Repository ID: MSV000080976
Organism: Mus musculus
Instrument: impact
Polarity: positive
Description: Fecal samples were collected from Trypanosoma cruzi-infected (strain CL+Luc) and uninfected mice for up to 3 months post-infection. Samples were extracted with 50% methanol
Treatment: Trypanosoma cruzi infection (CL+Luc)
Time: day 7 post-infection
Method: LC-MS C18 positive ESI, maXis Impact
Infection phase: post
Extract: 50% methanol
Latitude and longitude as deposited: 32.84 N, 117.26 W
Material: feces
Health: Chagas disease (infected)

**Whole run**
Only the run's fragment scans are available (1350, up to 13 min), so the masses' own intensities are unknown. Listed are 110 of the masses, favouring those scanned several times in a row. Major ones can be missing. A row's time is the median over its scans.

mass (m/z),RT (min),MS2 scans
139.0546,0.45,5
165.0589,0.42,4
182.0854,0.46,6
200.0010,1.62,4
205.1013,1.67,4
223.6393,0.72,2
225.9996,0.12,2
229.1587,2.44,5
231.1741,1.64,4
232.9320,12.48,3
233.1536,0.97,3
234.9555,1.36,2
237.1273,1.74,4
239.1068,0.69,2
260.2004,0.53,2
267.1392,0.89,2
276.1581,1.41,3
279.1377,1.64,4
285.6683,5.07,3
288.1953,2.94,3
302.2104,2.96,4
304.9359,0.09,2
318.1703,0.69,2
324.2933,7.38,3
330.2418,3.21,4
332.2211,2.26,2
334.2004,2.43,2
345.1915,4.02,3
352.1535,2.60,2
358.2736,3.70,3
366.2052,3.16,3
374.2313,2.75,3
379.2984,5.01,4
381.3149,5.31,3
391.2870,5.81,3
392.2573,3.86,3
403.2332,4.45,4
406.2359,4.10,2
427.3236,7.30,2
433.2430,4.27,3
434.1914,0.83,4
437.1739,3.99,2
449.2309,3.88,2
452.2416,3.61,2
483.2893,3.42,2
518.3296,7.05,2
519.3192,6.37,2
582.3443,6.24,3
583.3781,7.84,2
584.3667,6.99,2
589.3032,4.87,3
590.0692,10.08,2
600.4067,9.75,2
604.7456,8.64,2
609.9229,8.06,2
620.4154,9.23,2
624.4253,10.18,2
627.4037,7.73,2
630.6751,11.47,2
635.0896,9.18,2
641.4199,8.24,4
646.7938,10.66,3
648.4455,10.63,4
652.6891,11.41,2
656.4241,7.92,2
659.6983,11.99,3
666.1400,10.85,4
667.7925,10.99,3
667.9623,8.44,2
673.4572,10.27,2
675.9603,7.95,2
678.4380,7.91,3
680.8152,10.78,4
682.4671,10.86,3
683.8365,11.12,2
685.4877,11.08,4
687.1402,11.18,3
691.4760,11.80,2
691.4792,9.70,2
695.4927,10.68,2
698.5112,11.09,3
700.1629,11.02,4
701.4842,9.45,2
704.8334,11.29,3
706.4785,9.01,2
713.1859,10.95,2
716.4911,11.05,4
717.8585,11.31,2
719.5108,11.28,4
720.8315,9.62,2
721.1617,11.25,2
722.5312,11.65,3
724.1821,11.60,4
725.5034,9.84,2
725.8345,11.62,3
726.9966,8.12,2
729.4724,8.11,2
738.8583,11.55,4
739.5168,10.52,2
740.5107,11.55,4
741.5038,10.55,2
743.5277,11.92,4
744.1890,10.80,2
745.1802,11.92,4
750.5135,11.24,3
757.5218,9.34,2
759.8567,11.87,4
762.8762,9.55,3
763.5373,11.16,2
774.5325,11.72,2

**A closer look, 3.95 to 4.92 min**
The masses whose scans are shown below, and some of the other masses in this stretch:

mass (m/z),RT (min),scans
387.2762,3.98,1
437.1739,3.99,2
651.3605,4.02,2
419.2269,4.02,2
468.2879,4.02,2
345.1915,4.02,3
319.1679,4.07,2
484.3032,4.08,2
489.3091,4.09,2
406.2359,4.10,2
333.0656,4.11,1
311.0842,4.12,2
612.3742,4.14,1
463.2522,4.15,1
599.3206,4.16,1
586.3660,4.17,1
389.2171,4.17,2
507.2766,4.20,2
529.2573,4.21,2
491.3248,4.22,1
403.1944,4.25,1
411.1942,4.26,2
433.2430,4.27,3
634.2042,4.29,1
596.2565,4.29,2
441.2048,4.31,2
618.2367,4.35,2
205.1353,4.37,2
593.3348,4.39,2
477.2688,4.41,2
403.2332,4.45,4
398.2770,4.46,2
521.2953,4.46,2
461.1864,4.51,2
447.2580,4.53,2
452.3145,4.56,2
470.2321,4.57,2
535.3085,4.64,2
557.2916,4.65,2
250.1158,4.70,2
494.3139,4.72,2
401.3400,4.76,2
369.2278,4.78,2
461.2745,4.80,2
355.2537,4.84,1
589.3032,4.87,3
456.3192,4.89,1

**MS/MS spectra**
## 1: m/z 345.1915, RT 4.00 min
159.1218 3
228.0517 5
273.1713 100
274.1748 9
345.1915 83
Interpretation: Best ion formula, uncertain: C21H29O2S+. A better scan would help confirm this.
Candidates for C21H28O2S [M+H]+, with the chance of each: 0.25 CC(=O)C1CCC2C3CC4SCC5(CCC(=O)C=C45)C3CCC12C | 0.05 CC(=O)C1CCC2C3CC4=C5CC(=O)CCC5(CS4)C3CCC12C | 0.70 not listed
Peaks: 345.1915 C21H29O2S+ precursor | 273.1713 C18H25S+ loss of C3H4O2

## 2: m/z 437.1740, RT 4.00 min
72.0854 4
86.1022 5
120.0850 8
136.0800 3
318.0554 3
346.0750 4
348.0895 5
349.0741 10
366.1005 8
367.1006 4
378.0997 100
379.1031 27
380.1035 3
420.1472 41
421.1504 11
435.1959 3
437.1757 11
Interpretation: Tentative formulas, best first: C16H29N4O8S+, score 0.13. Mass differences fit NH3 to 420.1472, C3H9N to 378.0997.

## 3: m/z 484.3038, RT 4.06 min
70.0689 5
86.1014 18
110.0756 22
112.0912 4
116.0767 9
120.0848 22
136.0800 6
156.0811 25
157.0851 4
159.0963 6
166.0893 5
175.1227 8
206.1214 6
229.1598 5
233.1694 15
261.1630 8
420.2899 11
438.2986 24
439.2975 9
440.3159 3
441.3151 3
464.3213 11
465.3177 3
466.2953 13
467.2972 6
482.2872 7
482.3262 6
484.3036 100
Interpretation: Mass differences fit H2O to 466.2953, CO2 to 440.3159, CH2O2 to 438.2986, CH2O2 + H2O to 420.2899.

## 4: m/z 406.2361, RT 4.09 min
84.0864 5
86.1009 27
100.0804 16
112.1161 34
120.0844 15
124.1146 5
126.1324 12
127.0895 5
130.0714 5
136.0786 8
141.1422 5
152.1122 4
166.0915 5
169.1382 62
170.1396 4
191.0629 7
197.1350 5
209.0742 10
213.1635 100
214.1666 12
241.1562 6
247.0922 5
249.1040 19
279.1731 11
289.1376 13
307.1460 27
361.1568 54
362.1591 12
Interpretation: Best ion formula, uncertain: C21H32N3O5+. A better scan would help confirm this. Much of the strong signal is not assigned to this ion.

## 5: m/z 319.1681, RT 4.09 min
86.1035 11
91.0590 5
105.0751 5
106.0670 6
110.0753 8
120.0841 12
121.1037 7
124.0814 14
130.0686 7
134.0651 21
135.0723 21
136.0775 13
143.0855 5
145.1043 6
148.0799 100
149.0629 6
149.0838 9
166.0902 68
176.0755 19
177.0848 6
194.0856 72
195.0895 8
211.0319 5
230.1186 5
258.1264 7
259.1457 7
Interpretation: Best ion formula, uncertain: C17H23N2O4+. A better scan would help confirm this. Much of the strong signal is not assigned to this ion.

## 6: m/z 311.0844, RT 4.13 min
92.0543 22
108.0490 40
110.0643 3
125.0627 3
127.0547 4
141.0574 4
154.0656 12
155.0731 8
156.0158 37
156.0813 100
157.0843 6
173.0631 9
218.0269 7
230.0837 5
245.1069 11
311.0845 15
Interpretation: Likely Sulfadimethoxine, COc1cc(NS(=O)(=O)c2ccc(N)cc2)nc(OC)n1 (C12H14N4O4S, [M+H]+). Class: Benzene and substituted derivatives.
Candidates for C12H14N4O4S [M+H]+, with the chance of each: 0.79 Sulfadimethoxine, COc1cc(NS(=O)(=O)c2ccc(N)cc2)nc(OC)n1 | 0.09 sulphamoprine, COc1cc(OC)nc(NS(=O)(=O)c2ccc(N)cc2)n1 | 0.05 Sulfadoxine, COc1ncnc(NS(=O)(=O)c2ccc(N)cc2)c1OC | 0.07 not listed
Peaks: 311.0845 C12H15N4O4S+ precursor | 245.1069 C12H13N4O2+ loss of H2O2S | 173.0631 C8H13O2S+ loss of C4H2N4O2 | 156.0813 C11H10N+ loss of CH5N3O4S | 108.0490 C3H10NOS+ | 92.0543 C3H10NS+

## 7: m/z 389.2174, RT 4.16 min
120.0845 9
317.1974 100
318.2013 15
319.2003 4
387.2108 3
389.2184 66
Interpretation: Likely formula C17H34O8 ([M+Na]+, ion C17H34NaO8+). A better scan would help confirm this.
Candidates for C17H34O8 [M+Na]+, with the chance of each: 0.23 CCCCOCCOCCOCCOCCOCCOCCC(=O)O | 0.77 not listed

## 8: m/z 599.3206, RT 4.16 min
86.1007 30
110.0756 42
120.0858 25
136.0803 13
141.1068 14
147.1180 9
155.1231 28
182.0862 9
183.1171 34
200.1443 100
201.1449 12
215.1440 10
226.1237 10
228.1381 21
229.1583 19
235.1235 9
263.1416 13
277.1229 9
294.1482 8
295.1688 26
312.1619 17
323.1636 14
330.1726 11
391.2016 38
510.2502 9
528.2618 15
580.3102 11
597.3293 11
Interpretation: Unassigned.

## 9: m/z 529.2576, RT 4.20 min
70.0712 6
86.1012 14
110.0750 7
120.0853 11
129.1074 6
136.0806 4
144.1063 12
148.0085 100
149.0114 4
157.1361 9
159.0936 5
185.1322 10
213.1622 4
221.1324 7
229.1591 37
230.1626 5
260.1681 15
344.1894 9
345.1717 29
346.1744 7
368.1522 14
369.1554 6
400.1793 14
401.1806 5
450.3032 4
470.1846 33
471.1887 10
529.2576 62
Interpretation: Best ion formula, uncertain: C23H42N2NaO8S+.
Peaks: 529.2576 C23H42N2NaO8S+ precursor | 470.1846 C20H33NNaO8S+ loss of C3H9N | 368.1522 C16H27NNaO5S+ loss of C7H15NO3 | 159.0936 C10H11N2+ | 148.0085 C4H6NO3S+ | 120.0853 C5H14NS+

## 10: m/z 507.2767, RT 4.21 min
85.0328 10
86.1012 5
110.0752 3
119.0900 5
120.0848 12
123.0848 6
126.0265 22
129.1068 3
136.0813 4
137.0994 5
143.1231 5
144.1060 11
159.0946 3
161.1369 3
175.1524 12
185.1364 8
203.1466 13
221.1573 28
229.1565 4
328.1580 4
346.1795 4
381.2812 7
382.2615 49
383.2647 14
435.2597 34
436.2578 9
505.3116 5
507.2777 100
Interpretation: Best ion formula, uncertain: C23H43N2O8S+.
Peaks: 507.2777 C23H43N2O8S+ precursor | 328.1580 C16H26NO4S+ loss of C7H17NO4 | 229.1565 C11H21N2O3+ | 221.1573 C11H25O2S+ | 203.1466 C11H23OS+ | 185.1364 C11H21S+ | 161.1369 C9H21S+ | 159.0946 C7H15N2S+ | 136.0813 C5H14NOS+ | 120.0848 C5H14NS+ | 119.0900 C6H15S+

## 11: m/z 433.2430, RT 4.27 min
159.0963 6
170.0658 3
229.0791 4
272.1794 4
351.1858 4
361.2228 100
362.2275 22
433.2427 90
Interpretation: Best ion formula, uncertain: C19H38NaO9+.
Candidates for C19H38O9 [M+Na]+, with the chance of each: 0.23 CCCCOCCOCCOCCOCCOCCOCCOCCC(=O)O | 0.77 not listed

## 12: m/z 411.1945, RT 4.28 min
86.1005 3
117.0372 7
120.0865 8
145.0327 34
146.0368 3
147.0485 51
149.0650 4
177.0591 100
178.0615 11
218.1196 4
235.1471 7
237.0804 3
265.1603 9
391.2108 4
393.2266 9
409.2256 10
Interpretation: [M+H]+ of C23H26N2O5; best candidate, uncertain: COc1cc(C=CC(=O)NCCCCNC(=O)C=Cc2ccc(O)cc2)ccc1O.

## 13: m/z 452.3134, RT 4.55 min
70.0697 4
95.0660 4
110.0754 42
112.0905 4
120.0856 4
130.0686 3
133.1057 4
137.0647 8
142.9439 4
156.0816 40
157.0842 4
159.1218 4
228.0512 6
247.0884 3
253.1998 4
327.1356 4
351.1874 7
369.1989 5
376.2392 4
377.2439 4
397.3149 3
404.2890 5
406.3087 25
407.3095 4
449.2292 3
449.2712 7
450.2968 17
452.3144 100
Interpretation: Ion formula C24H42N3O5+; adduct and structure open. A better scan would help confirm this.

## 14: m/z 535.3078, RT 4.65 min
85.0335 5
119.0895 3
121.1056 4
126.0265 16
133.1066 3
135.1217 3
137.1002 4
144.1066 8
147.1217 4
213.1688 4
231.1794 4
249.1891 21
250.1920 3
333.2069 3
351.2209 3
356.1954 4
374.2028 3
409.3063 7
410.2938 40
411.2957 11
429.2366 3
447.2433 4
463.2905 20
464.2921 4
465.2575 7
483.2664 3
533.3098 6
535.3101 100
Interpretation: Best ion formula, uncertain: C25H47N2O8S+.
Candidates for C25H46N2O8S [M+H]+, with the chance of each: 0.22 C[N+](C)(C)CC(CC(=O)[O-])OC(=O)CCCCCCCC=CCCCCCC(=O)NCCS(=O)(=O)O (in silico) | 0.78 not listed
Peaks: 535.3101 C25H47N2O8S+ precursor | 463.2905 C22H43N2O6S+ loss of C3H4O2 | 447.2433 C22H39O7S+ loss of C3H8N2O | 429.2366 C22H37O6S+ loss of C3H10N2O2 | 409.3063 C23H41N2O4+ loss of C2H6O4S | 374.2028 C18H32NO5S+ loss of C7H15NO3 | 333.2069 C15H29N2O6+ | 249.1891 C13H29O2S+ | 231.1794 C13H27OS+ | 213.1688 C13H25S+ | 147.1217 C8H19S+ | 133.1066 C7H17S+ | 119.0895 C6H15S+

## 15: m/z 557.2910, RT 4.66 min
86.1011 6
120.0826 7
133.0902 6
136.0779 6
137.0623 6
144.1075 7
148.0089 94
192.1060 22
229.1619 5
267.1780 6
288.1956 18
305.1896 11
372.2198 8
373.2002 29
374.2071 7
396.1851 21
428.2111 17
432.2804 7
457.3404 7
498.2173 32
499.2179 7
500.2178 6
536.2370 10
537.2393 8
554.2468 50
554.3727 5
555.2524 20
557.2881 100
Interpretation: Best ion formula, uncertain: C25H46N2NaO8S+. This ion alone may not settle the call.
Peaks: 557.2881 C25H46N2NaO8S+ precursor | 498.2173 C22H37NNaO8S+ loss of C3H9N | 396.1851 C18H31NNaO5S+ loss of C7H15NO3 | 192.1060 C8H18NO2S+ | 136.0779 C8H10NO+ | 120.0826 C8H10N+

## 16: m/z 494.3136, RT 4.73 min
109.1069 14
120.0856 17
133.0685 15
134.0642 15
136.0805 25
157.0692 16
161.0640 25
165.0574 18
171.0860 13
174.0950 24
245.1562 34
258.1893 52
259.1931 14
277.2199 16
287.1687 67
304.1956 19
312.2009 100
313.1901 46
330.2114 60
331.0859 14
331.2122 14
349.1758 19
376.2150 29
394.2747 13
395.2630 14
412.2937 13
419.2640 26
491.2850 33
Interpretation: Best ion formula, uncertain: C27H44NO7+. This spectrum alone may not be enough to confirm it.

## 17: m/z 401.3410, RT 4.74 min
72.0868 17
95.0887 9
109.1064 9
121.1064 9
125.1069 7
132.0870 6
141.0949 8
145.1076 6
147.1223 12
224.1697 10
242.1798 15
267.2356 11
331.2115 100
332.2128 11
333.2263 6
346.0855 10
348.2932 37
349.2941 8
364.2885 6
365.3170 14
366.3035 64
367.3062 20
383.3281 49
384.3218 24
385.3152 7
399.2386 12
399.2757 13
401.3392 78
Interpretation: Likely formula C22H44N2O4 ([M+H]+, ion C22H45N2O4+).

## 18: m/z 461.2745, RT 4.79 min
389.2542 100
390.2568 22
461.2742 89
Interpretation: [M+Na]+ of C21H42O9; a weak lead is CCCCCCOCCOCCOCCOCCOCCOCCOCCC(=O)O or something close to it. Class: Carboxylic acids and derivatives.
Candidates for C21H42O9 [M+Na]+, with the chance of each: 0.38 CCCCCCOCCOCCOCCOCCOCCOCCOCCC(=O)O | 0.17 CC(O)COC(C)COC(C)COC(C)COC(C)COC(C)COCCC(=O)O | 0.03 CC(O)COC(C)COC(C)COC(C)COC(C)COC(C)COC(C)C(=O)O (in silico) | 0.42 not listed

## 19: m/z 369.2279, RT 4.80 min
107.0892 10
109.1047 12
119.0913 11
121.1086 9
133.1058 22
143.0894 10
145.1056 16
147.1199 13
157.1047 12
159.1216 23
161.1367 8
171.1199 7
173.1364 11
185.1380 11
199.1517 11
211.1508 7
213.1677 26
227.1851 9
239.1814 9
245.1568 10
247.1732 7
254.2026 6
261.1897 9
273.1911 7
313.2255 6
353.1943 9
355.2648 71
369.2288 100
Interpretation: Best ion formula, uncertain: C18H34NaO6+. This ion alone may not settle the call. Much of the strong signal is not assigned to this ion.

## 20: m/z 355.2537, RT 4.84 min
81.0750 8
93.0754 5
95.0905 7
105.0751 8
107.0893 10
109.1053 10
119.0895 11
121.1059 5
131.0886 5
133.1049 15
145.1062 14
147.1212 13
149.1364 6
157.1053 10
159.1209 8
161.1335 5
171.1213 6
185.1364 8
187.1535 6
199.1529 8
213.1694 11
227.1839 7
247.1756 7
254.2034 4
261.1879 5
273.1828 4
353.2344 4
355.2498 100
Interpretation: Tentative formulas, best first: C18H35N4OS+, score 0.09.

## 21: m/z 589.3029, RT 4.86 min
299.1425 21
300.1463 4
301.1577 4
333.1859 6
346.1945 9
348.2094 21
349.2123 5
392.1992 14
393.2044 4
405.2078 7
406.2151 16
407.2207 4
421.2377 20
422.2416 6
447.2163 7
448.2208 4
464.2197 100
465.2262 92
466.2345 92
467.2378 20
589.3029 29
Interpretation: Likely formula C33H40N4O6 ([M+H]+, ion C33H41N4O6+). Class: Tetrapyrroles and derivatives.
Candidates for C33H40N4O6 [M+H]+, with the chance of each: 0.13 CC=C1C(=CC2=NC(=Cc3[nH]c(CC4NC(=O)C(CC)=C4C)c(C)c3CCC(=O)O)C(CCC(=O)O)=C2C)NC(=O)C1C (in silico) | 0.87 not listed
Peaks: 589.3029 C33H41N4O6+ precursor | 466.2345 C26H32N3O5+ loss of C7H9NO | 465.2262 C28H33O6+ loss of C5H8N4 | 464.2197 C26H30N3O5+ loss of C7H11NO | 447.2163 C28H31O5+ loss of C5H10N4O | 406.2151 C24H28N3O3+ loss of C9H13NO3 | 392.1992 C23H26N3O3+ loss of C10H15NO3 | 348.2094 C22H26N3O+ | 346.1945 C22H24N3O+

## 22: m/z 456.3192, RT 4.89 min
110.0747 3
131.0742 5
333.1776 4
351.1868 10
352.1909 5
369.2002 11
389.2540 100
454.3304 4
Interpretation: Best ion formula, uncertain: C21H46NO9+. A better scan would help confirm this.
Peaks: 389.2540 C20H37O7+

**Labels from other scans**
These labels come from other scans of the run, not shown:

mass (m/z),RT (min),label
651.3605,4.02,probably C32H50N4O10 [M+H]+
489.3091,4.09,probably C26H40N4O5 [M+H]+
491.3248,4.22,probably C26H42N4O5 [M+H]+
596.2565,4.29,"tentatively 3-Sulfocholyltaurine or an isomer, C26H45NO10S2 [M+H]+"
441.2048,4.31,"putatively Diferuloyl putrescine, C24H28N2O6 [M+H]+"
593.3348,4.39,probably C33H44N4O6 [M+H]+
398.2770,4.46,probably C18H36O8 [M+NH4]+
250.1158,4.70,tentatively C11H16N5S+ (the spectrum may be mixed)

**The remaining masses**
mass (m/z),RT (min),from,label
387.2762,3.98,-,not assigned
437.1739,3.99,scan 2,not assigned
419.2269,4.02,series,"likely an ethoxylated polymer, one of a series with steps of C2H4O"
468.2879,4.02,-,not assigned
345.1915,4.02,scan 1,"tentatively C21H29O2S+, in a PEG-type series, so probably a contaminant"
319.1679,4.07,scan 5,tentatively C17H23N2O4+ (the spectrum may be mixed)
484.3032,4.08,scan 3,not assigned
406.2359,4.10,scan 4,tentatively C21H32N3O5+ (the spectrum may be mixed)
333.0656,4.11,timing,"probably [M+Na]+ of the molecule that gives 311.0842 (likely Sulfadimethoxine), often an added standard"
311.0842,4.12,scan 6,"likely Sulfadimethoxine, C12H14N4O4S [M+H]+, often an added standard"
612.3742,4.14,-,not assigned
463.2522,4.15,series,"likely an ethoxylated polymer, one of a series with steps of C2H4O"
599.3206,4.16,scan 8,not assigned
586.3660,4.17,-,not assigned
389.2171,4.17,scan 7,"probably C17H34O8 [M+Na]+, in a PEG-type series, so probably a contaminant"
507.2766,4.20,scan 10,tentatively C23H43N2O8S+
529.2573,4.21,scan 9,tentatively C23H42N2NaO8S+
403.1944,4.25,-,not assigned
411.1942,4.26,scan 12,"tentatively COc1cc(C=CC(=O)NCCCCNC(=O)C=Cc2ccc(O)cc2)ccc1O, C23H26N2O5 [M+H]+"
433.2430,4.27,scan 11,"tentatively C19H38NaO9+, in a PEG-type series, so probably a contaminant"
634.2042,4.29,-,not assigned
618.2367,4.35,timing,probably [M+Na]+ of the molecule that gives 596.2565 (tentatively 3-Sulfocholyltaurine or an isomer)
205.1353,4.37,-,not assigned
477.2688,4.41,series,"likely an ethoxylated polymer, one of a series with steps of C2H4O"
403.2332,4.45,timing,probably [M+Na]+ of the molecule that gives 398.2770 (C18H36O8)
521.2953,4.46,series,"likely an ethoxylated polymer, one of a series with steps of C2H4O"
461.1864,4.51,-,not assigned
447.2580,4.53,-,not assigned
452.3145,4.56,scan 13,probably C24H42N3O5+
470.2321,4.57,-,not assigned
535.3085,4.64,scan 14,tentatively C25H47N2O8S+
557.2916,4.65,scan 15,tentatively C25H46N2NaO8S+
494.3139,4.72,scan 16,tentatively C27H44NO7+
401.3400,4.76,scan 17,probably C22H44N2O4 [M+H]+
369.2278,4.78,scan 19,tentatively C18H34NaO6+ (the spectrum may be mixed)
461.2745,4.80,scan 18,"tentatively CCCCCCOCCOCCOCCOCCOCCOCCOCCC(=O)O or an isomer, C21H42O9 [M+Na]+, usually a lab contaminant"
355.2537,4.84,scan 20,not assigned
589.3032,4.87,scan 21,probably C33H40N4O6 [M+H]+
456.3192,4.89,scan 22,tentatively C21H46NO9+

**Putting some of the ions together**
- At 4.12 min, 2 masses probably come from one molecule, likely Sulfadimethoxine (C12H14N4O4S), often an added standard: 311.0842 [M+H]+ and 333.0656 [M+Na]+.
- At 4.29 min, 2 masses probably come from one molecule, tentatively 3-Sulfocholyltaurine or an isomer (C26H45NO10S2): 596.2565 [M+H]+ and 618.2367 [M+Na]+.
- At 4.46 min, 2 masses probably come from one molecule, C18H36O8: 398.2770 [M+NH4]+ and 403.2332 [M+Na]+.